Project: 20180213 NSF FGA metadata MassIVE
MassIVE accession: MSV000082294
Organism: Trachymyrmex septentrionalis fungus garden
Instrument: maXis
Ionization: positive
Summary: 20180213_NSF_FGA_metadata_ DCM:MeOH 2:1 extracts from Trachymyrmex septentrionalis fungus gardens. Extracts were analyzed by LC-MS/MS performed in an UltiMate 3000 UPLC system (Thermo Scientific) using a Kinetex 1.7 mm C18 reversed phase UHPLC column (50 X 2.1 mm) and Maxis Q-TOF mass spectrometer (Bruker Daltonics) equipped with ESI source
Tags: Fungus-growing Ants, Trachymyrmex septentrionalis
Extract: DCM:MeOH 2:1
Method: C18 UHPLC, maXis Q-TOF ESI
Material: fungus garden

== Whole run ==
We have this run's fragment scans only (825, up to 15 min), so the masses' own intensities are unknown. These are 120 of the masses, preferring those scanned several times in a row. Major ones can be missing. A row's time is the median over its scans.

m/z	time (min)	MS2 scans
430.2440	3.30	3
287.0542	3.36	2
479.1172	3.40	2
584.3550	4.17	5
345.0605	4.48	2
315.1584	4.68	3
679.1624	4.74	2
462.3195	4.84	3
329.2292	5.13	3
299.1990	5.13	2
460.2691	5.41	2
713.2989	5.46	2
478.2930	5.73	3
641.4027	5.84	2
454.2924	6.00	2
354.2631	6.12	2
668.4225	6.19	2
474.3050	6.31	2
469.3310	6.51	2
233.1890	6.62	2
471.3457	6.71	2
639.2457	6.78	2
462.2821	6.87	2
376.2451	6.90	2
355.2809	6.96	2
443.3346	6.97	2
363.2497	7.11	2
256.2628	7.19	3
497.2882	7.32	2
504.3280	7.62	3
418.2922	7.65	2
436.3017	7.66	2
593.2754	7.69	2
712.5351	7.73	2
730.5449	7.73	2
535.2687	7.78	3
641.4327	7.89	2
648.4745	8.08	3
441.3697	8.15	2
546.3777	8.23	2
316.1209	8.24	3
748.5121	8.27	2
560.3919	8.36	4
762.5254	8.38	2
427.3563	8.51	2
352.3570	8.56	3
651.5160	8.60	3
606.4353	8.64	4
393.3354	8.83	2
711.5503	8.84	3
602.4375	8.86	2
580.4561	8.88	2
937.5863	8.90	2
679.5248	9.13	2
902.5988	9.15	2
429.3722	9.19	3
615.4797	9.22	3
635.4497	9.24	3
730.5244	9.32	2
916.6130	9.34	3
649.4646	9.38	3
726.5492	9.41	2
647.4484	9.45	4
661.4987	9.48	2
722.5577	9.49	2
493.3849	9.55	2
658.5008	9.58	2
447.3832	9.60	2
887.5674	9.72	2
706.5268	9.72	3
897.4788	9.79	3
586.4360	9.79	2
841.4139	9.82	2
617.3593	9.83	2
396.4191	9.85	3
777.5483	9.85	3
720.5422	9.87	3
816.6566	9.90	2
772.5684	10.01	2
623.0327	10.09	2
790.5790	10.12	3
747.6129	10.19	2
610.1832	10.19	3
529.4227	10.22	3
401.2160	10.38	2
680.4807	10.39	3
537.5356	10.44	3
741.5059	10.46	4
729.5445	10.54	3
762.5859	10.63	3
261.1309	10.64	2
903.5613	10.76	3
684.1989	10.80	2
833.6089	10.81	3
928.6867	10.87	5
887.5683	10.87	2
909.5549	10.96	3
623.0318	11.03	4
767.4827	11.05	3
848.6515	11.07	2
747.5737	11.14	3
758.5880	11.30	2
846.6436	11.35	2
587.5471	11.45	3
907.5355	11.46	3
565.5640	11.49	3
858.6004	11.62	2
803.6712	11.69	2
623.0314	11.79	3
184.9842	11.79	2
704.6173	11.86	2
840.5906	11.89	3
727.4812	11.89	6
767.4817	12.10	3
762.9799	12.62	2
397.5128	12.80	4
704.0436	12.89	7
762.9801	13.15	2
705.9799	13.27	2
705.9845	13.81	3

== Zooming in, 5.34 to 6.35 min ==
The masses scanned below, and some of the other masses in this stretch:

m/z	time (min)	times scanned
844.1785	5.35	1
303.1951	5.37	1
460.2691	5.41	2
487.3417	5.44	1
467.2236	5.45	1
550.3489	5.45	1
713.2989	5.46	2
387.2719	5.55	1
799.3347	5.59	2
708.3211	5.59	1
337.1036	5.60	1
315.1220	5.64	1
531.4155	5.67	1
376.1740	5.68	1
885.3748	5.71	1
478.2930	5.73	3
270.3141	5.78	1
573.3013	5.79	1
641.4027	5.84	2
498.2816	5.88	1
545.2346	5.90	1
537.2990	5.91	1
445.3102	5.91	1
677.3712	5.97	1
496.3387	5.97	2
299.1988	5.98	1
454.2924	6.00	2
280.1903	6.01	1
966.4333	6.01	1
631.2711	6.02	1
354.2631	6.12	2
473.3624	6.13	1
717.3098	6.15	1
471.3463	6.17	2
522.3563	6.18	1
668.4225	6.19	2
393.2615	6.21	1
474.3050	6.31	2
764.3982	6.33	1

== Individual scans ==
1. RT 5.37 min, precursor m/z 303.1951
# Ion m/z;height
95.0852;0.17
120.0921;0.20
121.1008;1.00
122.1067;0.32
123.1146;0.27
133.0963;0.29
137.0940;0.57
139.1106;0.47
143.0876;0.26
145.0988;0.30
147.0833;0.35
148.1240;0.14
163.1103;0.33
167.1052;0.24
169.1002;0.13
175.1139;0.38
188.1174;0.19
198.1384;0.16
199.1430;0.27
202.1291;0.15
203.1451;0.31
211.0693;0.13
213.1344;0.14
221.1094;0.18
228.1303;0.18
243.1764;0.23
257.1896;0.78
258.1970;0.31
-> Precursor loses CH2O2 to 257.1896. Low-mass fragments fit 121.1008 C9H13+, 95.0852 C7H11+.

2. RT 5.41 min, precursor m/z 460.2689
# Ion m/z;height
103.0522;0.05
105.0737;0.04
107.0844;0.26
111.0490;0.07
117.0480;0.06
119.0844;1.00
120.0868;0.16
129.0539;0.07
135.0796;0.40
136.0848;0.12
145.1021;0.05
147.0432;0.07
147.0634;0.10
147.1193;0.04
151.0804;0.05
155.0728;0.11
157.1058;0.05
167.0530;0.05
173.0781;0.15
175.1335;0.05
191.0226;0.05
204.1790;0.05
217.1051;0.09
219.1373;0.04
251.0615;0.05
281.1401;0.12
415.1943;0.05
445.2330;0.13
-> Ion formula C26H38NO6+; adduct and structure open.
Peaks: 107.0844 = C8H11+; 119.0844 = C9H11+; 129.0539 = C6H9O3+; 135.0796 = C9H11O+; 145.1021 = C11H13+; 147.0432 = C9H7O2+; 175.1335 = C9H19O3+; 217.1051 = C10H17O5+; 219.1373 = C14H19O2+

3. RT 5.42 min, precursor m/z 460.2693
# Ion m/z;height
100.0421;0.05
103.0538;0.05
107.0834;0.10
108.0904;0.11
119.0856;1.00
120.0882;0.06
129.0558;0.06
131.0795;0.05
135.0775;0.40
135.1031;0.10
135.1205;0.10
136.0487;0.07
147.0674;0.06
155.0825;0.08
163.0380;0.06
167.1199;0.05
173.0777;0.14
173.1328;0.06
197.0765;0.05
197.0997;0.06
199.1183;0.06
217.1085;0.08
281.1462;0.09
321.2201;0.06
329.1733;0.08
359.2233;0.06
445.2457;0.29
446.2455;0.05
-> Ion formula C26H38NO6+; adduct and structure open.
Peaks: 103.0538 = C8H7+; 119.0856 = C9H11+; 163.0380 = C9H7O3+; 173.1328 = C13H17+; 321.2201 = C23H29O+ (loss of C3H9NO5); 329.1733 = C20H25O4+ (loss of C6H13NO2)

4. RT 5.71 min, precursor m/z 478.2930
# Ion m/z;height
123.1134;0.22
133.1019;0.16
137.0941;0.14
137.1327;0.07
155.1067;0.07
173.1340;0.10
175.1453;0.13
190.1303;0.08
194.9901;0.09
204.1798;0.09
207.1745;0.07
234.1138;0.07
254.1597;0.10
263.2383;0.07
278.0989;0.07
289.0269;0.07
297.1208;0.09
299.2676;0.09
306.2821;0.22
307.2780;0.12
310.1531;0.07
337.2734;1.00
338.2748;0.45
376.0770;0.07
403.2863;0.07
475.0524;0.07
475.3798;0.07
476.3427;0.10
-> Fragments are those of a lysophosphatidylethanolamine. Mass fits LPE 18:2, C23H44NO7P, as [M+H]+.
Peaks: 133.1019 = C10H13+; 137.1327 = C10H17+; 155.1067 = C9H15O2+; 207.1745 = C14H23O+; 234.1138 = C13H16NO3+; 263.2383 = C18H31O+; 337.2734 = C21H37O3+ (loss of C2H8NO4P)

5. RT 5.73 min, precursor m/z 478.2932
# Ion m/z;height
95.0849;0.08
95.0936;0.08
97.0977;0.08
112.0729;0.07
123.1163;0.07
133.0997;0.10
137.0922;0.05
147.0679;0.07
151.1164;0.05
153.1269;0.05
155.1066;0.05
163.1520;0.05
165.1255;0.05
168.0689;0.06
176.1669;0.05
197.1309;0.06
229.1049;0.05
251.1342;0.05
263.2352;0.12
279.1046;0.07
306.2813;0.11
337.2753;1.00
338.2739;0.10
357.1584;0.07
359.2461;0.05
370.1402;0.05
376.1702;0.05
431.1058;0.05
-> Lipid: LPE 18:2 (C23H44NO7P, [M+H]+).
Peaks: 95.0849 = C7H11+; 123.1163 = C9H15+; 133.0997 = C10H13+; 153.1269 = C10H17O+; 155.1066 = C9H15O2+; 263.2352 = C18H31O+; 337.2753 = C21H37O3+ (loss of C2H8NO4P)

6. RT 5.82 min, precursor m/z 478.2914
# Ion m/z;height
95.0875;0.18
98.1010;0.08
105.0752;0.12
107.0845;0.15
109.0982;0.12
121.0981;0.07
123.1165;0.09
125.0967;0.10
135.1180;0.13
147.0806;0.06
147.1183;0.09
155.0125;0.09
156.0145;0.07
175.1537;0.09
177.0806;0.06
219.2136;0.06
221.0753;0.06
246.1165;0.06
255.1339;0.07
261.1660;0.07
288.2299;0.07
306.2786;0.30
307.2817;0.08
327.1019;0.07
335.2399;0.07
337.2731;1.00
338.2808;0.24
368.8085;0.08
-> LPE 18:2, C23H44NO7P, [M+H]+; lysophosphatidylethanolamine by its class-specific fragments.
Peaks: 107.0845 = C8H11+; 123.1165 = C9H15+; 125.0967 = C8H13O+; 147.0806 = C10H11O+; 255.1339 = C10H24O5P+; 306.2786 = C20H36NO+ (loss of C3H9O6P); 337.2731 = C21H37O3+ (loss of C2H8NO4P); 338.2808 = C17H41NO3P+ (loss of C6H4O4)

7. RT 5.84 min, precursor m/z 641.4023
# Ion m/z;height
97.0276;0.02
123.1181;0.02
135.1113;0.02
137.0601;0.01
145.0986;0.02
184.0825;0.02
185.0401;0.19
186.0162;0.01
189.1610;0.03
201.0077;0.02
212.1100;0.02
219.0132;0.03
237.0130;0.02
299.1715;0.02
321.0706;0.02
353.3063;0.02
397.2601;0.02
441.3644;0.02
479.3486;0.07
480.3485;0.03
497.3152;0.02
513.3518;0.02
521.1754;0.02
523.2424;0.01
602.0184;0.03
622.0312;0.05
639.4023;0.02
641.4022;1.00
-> Best ion formula, uncertain: C36H58NaO8+.
Peaks: 97.0276 = C5H5O2+; 137.0601 = C8H9O2+; 185.0401 = C6H10NaO5+; 219.0132 = C7H7O8+; 299.1715 = C12H27O8+; 353.3063 = C22H41O3+; 397.2601 = C22H37O6+; 479.3486 = C30H48NaO3+ (loss of C6H10O5); 513.3518 = C30H50NaO5+ (loss of C6H8O3); 641.4022 = precursor

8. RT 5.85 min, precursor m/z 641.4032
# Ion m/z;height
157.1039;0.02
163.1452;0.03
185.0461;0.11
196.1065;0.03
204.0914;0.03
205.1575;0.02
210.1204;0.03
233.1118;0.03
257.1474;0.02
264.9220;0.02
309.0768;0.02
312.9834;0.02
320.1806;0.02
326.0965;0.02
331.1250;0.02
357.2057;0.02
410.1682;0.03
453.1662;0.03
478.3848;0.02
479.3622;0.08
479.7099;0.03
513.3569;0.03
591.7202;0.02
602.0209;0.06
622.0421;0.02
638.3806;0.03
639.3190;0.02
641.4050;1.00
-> Best ion formula, uncertain: C36H58NaO8+. This scan alone may not settle the call.

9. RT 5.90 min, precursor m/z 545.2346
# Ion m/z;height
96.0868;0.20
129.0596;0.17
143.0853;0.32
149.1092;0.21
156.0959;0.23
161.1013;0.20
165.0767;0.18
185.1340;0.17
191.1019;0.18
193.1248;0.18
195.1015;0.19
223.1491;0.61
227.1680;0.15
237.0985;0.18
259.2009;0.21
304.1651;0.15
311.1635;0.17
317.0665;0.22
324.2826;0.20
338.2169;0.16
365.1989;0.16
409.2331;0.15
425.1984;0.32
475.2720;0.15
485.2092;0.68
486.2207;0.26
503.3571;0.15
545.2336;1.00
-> Best ion formula, uncertain: C27H38NaO10+.

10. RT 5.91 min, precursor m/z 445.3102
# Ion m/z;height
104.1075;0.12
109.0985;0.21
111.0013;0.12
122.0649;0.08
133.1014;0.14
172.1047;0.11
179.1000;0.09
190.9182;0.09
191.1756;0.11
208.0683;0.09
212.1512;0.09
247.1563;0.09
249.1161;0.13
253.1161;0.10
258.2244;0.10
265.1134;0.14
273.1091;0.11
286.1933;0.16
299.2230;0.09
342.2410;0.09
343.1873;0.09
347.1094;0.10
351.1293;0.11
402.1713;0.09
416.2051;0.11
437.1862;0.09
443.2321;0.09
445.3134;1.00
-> Low-mass fragments fit 133.1014 C10H13+, 104.1075 C5H14NO+. Possible markers: 104.1075 (choline).

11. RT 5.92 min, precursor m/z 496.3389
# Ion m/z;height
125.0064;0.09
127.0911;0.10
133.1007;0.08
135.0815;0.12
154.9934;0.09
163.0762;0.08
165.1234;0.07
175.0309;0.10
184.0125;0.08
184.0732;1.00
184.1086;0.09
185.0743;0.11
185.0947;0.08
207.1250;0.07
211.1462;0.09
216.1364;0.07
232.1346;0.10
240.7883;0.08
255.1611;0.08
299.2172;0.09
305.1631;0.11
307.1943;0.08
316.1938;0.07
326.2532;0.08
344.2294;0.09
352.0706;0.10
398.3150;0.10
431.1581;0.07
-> Best ion formula, uncertain: C24H51NO7P+.
Peaks: 133.1007 = C10H13+; 135.0815 = C9H11O+; 163.0762 = C10H11O2+; 184.0732 = C5H15NO4P+; 184.1086 = C6H19NO3P+; 216.1364 = C14H18NO+; 232.1346 = C14H18NO2+

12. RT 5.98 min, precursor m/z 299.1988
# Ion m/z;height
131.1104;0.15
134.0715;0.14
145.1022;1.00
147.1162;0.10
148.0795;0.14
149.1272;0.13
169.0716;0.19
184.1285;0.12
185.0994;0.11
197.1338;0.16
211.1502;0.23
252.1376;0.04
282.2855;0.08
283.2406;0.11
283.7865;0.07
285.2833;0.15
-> Ion formula C20H27O2+; adduct and structure open. This scan alone may not settle the call.

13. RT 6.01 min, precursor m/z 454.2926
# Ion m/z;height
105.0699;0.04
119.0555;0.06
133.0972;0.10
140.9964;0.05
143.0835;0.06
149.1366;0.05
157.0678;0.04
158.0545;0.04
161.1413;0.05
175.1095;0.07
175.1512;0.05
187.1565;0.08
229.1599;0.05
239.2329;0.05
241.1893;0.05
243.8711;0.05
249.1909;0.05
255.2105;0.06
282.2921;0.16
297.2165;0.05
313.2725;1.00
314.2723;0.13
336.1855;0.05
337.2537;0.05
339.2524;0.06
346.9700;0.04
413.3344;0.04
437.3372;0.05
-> [M+H]+ of LPE 16:0, C21H44NO7P (rule-based lipid annotation).
Peaks: 105.0699 = C8H9+; 229.1599 = C16H21O+; 255.2105 = C19H27+; 297.2165 = C14H34O4P+ (loss of C7H11NO3); 313.2725 = C19H37O3+ (loss of C2H8NO4P); 339.2524 = C20H35O4+

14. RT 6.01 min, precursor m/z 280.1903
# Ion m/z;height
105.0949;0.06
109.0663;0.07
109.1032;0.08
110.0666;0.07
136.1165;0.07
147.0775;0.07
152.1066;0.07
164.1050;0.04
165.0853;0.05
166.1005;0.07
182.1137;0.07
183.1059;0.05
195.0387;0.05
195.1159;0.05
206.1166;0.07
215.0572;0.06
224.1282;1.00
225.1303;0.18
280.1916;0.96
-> Ion C16H26NO3+, likely [M+H]+ of C16H25NO3; structure open.
Possible structures for C16H25NO3 [M+H]+ (probability): Axomadol, COc1cccc(C2(O)CC(O)CCC2CN(C)C)c1 (0.43); none of these (0.57)
Peaks: 152.1066 = C9H14NO+ (loss of C7H12O2); 195.1159 = C15H15+; 206.1166 = C12H16NO2+ (loss of C4H10O); 224.1282 = C12H18NO3+ (loss of C4H8); 280.1916 = precursor

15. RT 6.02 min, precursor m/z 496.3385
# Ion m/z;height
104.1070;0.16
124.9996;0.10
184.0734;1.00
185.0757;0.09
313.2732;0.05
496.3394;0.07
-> Level 3: LPC 16:0 | C24H50NO7P | [M+H]+.
Peaks: 104.1070 = C5H14NO+; 124.9996 = C2H6O4P+; 184.0734 = C5H15NO4P+; 313.2732 = C19H37O3+ (loss of C5H14NO4P); 496.3394 = precursor

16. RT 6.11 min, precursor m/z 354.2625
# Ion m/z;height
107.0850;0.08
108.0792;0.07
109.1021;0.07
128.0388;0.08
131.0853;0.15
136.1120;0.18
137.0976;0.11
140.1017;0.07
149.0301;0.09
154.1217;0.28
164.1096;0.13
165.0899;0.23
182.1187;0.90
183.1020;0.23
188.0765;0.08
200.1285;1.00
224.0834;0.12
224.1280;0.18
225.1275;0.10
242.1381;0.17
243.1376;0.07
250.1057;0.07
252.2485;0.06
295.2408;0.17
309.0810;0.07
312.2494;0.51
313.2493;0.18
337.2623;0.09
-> Ion formula C20H36NO4+; adduct and structure open.
Peaks: 107.0850 = C8H11+; 108.0792 = C7H10N+; 109.1021 = C8H13+; 131.0853 = C10H11+; 136.1120 = C9H14N+; 154.1217 = C9H16NO+; 165.0899 = C10H13O2+ (loss of C10H23NO2); 182.1187 = C10H16NO2+ (loss of C10H20O2); 183.1020 = C10H15O3+ (loss of C10H21NO); 200.1285 = C10H18NO3+ (loss of C10H18O); 224.1280 = C12H18NO3+ (loss of C8H18O); 242.1381 = C12H20NO4+ (loss of C8H16)

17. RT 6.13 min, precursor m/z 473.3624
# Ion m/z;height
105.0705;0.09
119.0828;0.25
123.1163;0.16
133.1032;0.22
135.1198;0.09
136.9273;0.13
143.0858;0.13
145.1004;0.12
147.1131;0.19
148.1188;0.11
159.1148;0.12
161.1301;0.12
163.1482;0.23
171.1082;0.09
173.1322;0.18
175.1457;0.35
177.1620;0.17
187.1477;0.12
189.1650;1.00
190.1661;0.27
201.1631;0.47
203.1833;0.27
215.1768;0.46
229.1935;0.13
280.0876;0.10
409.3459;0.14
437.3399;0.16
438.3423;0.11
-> Ion formula C30H49O4+; adduct and structure open.
Peaks: 105.0705 = C8H9+; 123.1163 = C9H15+; 143.0858 = C11H11+; 145.1004 = C11H13+; 163.1482 = C12H19+; 173.1322 = C13H17+; 177.1620 = C13H21+; 187.1477 = C14H19+; 189.1650 = C14H21+; 201.1631 = C15H21+; 229.1935 = C17H25+; 409.3459 = C29H45O+ (loss of CH2O2 + H2O); 437.3399 = C30H45O2+ (loss of 2 H2O)

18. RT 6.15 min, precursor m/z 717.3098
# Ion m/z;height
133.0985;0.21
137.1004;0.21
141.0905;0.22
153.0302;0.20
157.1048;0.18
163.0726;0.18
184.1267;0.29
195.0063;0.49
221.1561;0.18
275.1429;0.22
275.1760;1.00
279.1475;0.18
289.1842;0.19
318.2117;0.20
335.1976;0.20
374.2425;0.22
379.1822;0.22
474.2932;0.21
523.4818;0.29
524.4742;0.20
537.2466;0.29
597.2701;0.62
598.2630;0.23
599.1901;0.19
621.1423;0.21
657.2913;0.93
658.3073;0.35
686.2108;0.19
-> Precursor loses C2H4O2 to 657.2913, C6H12O6 to 537.2466.

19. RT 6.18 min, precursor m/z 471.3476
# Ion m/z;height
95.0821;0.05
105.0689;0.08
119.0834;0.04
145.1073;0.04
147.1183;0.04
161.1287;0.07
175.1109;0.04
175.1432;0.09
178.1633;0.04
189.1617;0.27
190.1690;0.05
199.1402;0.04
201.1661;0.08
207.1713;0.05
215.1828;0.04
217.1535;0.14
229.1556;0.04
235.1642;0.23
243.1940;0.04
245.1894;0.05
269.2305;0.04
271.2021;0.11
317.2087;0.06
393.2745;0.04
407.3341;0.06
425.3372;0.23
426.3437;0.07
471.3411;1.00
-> Precursor loses CH2O2 + H2O to 407.3341. Low-mass fragments fit 145.1073 C5H13N4O+.

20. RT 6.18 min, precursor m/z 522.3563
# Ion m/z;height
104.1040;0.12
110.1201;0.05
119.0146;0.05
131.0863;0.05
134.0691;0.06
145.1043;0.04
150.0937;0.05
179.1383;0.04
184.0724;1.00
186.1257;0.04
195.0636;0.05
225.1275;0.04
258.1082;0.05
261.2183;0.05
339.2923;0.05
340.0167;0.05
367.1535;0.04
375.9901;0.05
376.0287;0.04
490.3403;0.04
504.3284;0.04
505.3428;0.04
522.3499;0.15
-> Ion formula C26H53NO7P+; adduct and structure open.
Peaks: 131.0863 = C10H11+; 184.0724 = C5H15NO4P+; 186.1257 = C13H16N+; 195.0636 = C10H11O4+; 225.1275 = C16H17O+; 258.1082 = C8H21NO6P+; 522.3499 = precursor

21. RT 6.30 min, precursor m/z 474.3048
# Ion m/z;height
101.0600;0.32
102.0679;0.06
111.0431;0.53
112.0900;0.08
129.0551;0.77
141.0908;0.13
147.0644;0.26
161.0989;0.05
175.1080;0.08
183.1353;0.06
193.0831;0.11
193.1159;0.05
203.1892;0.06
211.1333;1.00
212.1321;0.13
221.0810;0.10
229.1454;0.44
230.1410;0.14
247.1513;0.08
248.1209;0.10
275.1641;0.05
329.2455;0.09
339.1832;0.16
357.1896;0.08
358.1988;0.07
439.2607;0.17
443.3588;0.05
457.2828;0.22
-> Ion formula C24H44NO8+; adduct and structure open.
Peaks: 101.0600 = C5H9O2+; 111.0431 = C6H7O2+; 129.0551 = C6H9O3+; 141.0908 = C8H13O2+; 147.0644 = C6H11O4+; 211.1333 = C12H19O3+; 221.0810 = C12H13O4+; 329.2455 = C22H33O2+; 357.1896 = C18H29O7+ (loss of C6H15NO); 358.1988 = C21H28NO4+

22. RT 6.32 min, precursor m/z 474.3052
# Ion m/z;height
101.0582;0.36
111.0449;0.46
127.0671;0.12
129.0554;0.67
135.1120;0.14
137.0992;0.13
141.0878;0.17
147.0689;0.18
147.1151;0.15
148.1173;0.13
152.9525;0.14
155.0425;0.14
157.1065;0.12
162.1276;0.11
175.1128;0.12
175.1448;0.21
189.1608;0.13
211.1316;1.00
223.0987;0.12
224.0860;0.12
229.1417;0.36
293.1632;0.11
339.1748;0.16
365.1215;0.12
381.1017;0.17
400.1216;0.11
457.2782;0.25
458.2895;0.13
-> Best ion formula, uncertain: C24H44NO8+.
Possible structures for C24H40O8 [M+NH4]+ (probability): 1,4,15,18-tetraoxacyclooctacosane-5,14,19,28-tetrone, O=C1CCCCCCCCC(=O)OCCOC(=O)CCCCCCCCC(=O)OCCO1 (0.19); none of these (0.81)
Peaks: 101.0582 = C5H9O2+; 111.0449 = C6H7O2+; 129.0554 = C6H9O3+; 147.1151 = C11H15+; 162.1276 = C11H16N+; 175.1128 = C12H15O+; 211.1316 = C12H19O3+; 229.1417 = C12H21O4+; 457.2782 = C24H41O8+ (loss of NH3)

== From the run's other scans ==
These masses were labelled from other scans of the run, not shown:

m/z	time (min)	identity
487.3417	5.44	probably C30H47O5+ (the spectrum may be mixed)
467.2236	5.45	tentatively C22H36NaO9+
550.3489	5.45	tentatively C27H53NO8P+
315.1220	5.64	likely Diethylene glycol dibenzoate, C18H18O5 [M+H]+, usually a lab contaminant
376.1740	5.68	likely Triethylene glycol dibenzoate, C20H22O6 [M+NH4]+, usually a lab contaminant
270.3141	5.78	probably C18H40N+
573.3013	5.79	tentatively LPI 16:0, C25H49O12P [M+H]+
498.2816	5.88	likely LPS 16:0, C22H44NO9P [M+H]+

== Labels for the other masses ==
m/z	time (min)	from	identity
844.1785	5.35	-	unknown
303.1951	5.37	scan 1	unknown
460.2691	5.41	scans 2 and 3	C26H38NO6+
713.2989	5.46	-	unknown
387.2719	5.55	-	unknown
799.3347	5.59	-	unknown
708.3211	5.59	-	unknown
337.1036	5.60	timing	probably [M+Na]+ of the molecule that gives 315.1220 (likely Diethylene glycol dibenzoate), usually a lab contaminant
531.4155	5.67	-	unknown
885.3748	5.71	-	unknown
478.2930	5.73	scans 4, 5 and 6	LPE 18:2, C23H44NO7P [M+H]+
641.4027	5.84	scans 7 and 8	tentatively C36H58NaO8+
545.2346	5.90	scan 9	tentatively C27H38NaO10+
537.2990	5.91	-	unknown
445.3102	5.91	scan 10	unknown
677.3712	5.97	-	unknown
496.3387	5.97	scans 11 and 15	LPC 16:0, C24H50NO7P [M+H]+
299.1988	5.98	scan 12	probably C20H27O2+
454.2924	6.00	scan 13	LPE 16:0, C21H44NO7P [M+H]+
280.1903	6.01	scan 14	probably C16H25NO3 [M+H]+
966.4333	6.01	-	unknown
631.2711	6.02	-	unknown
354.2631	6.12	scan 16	C20H36NO4+
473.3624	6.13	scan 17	C30H49O4+
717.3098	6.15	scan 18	unknown
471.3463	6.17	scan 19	unknown
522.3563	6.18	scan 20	C26H53NO7P+
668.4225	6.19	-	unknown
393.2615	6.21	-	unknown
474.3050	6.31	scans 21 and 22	C24H44NO8+
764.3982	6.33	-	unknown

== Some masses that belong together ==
- At 5.64 min, 2 masses probably come from one molecule, likely Diethylene glycol dibenzoate (C18H18O5), usually a lab contaminant: 315.1220 [M+H]+ and 337.1036 [M+Na]+.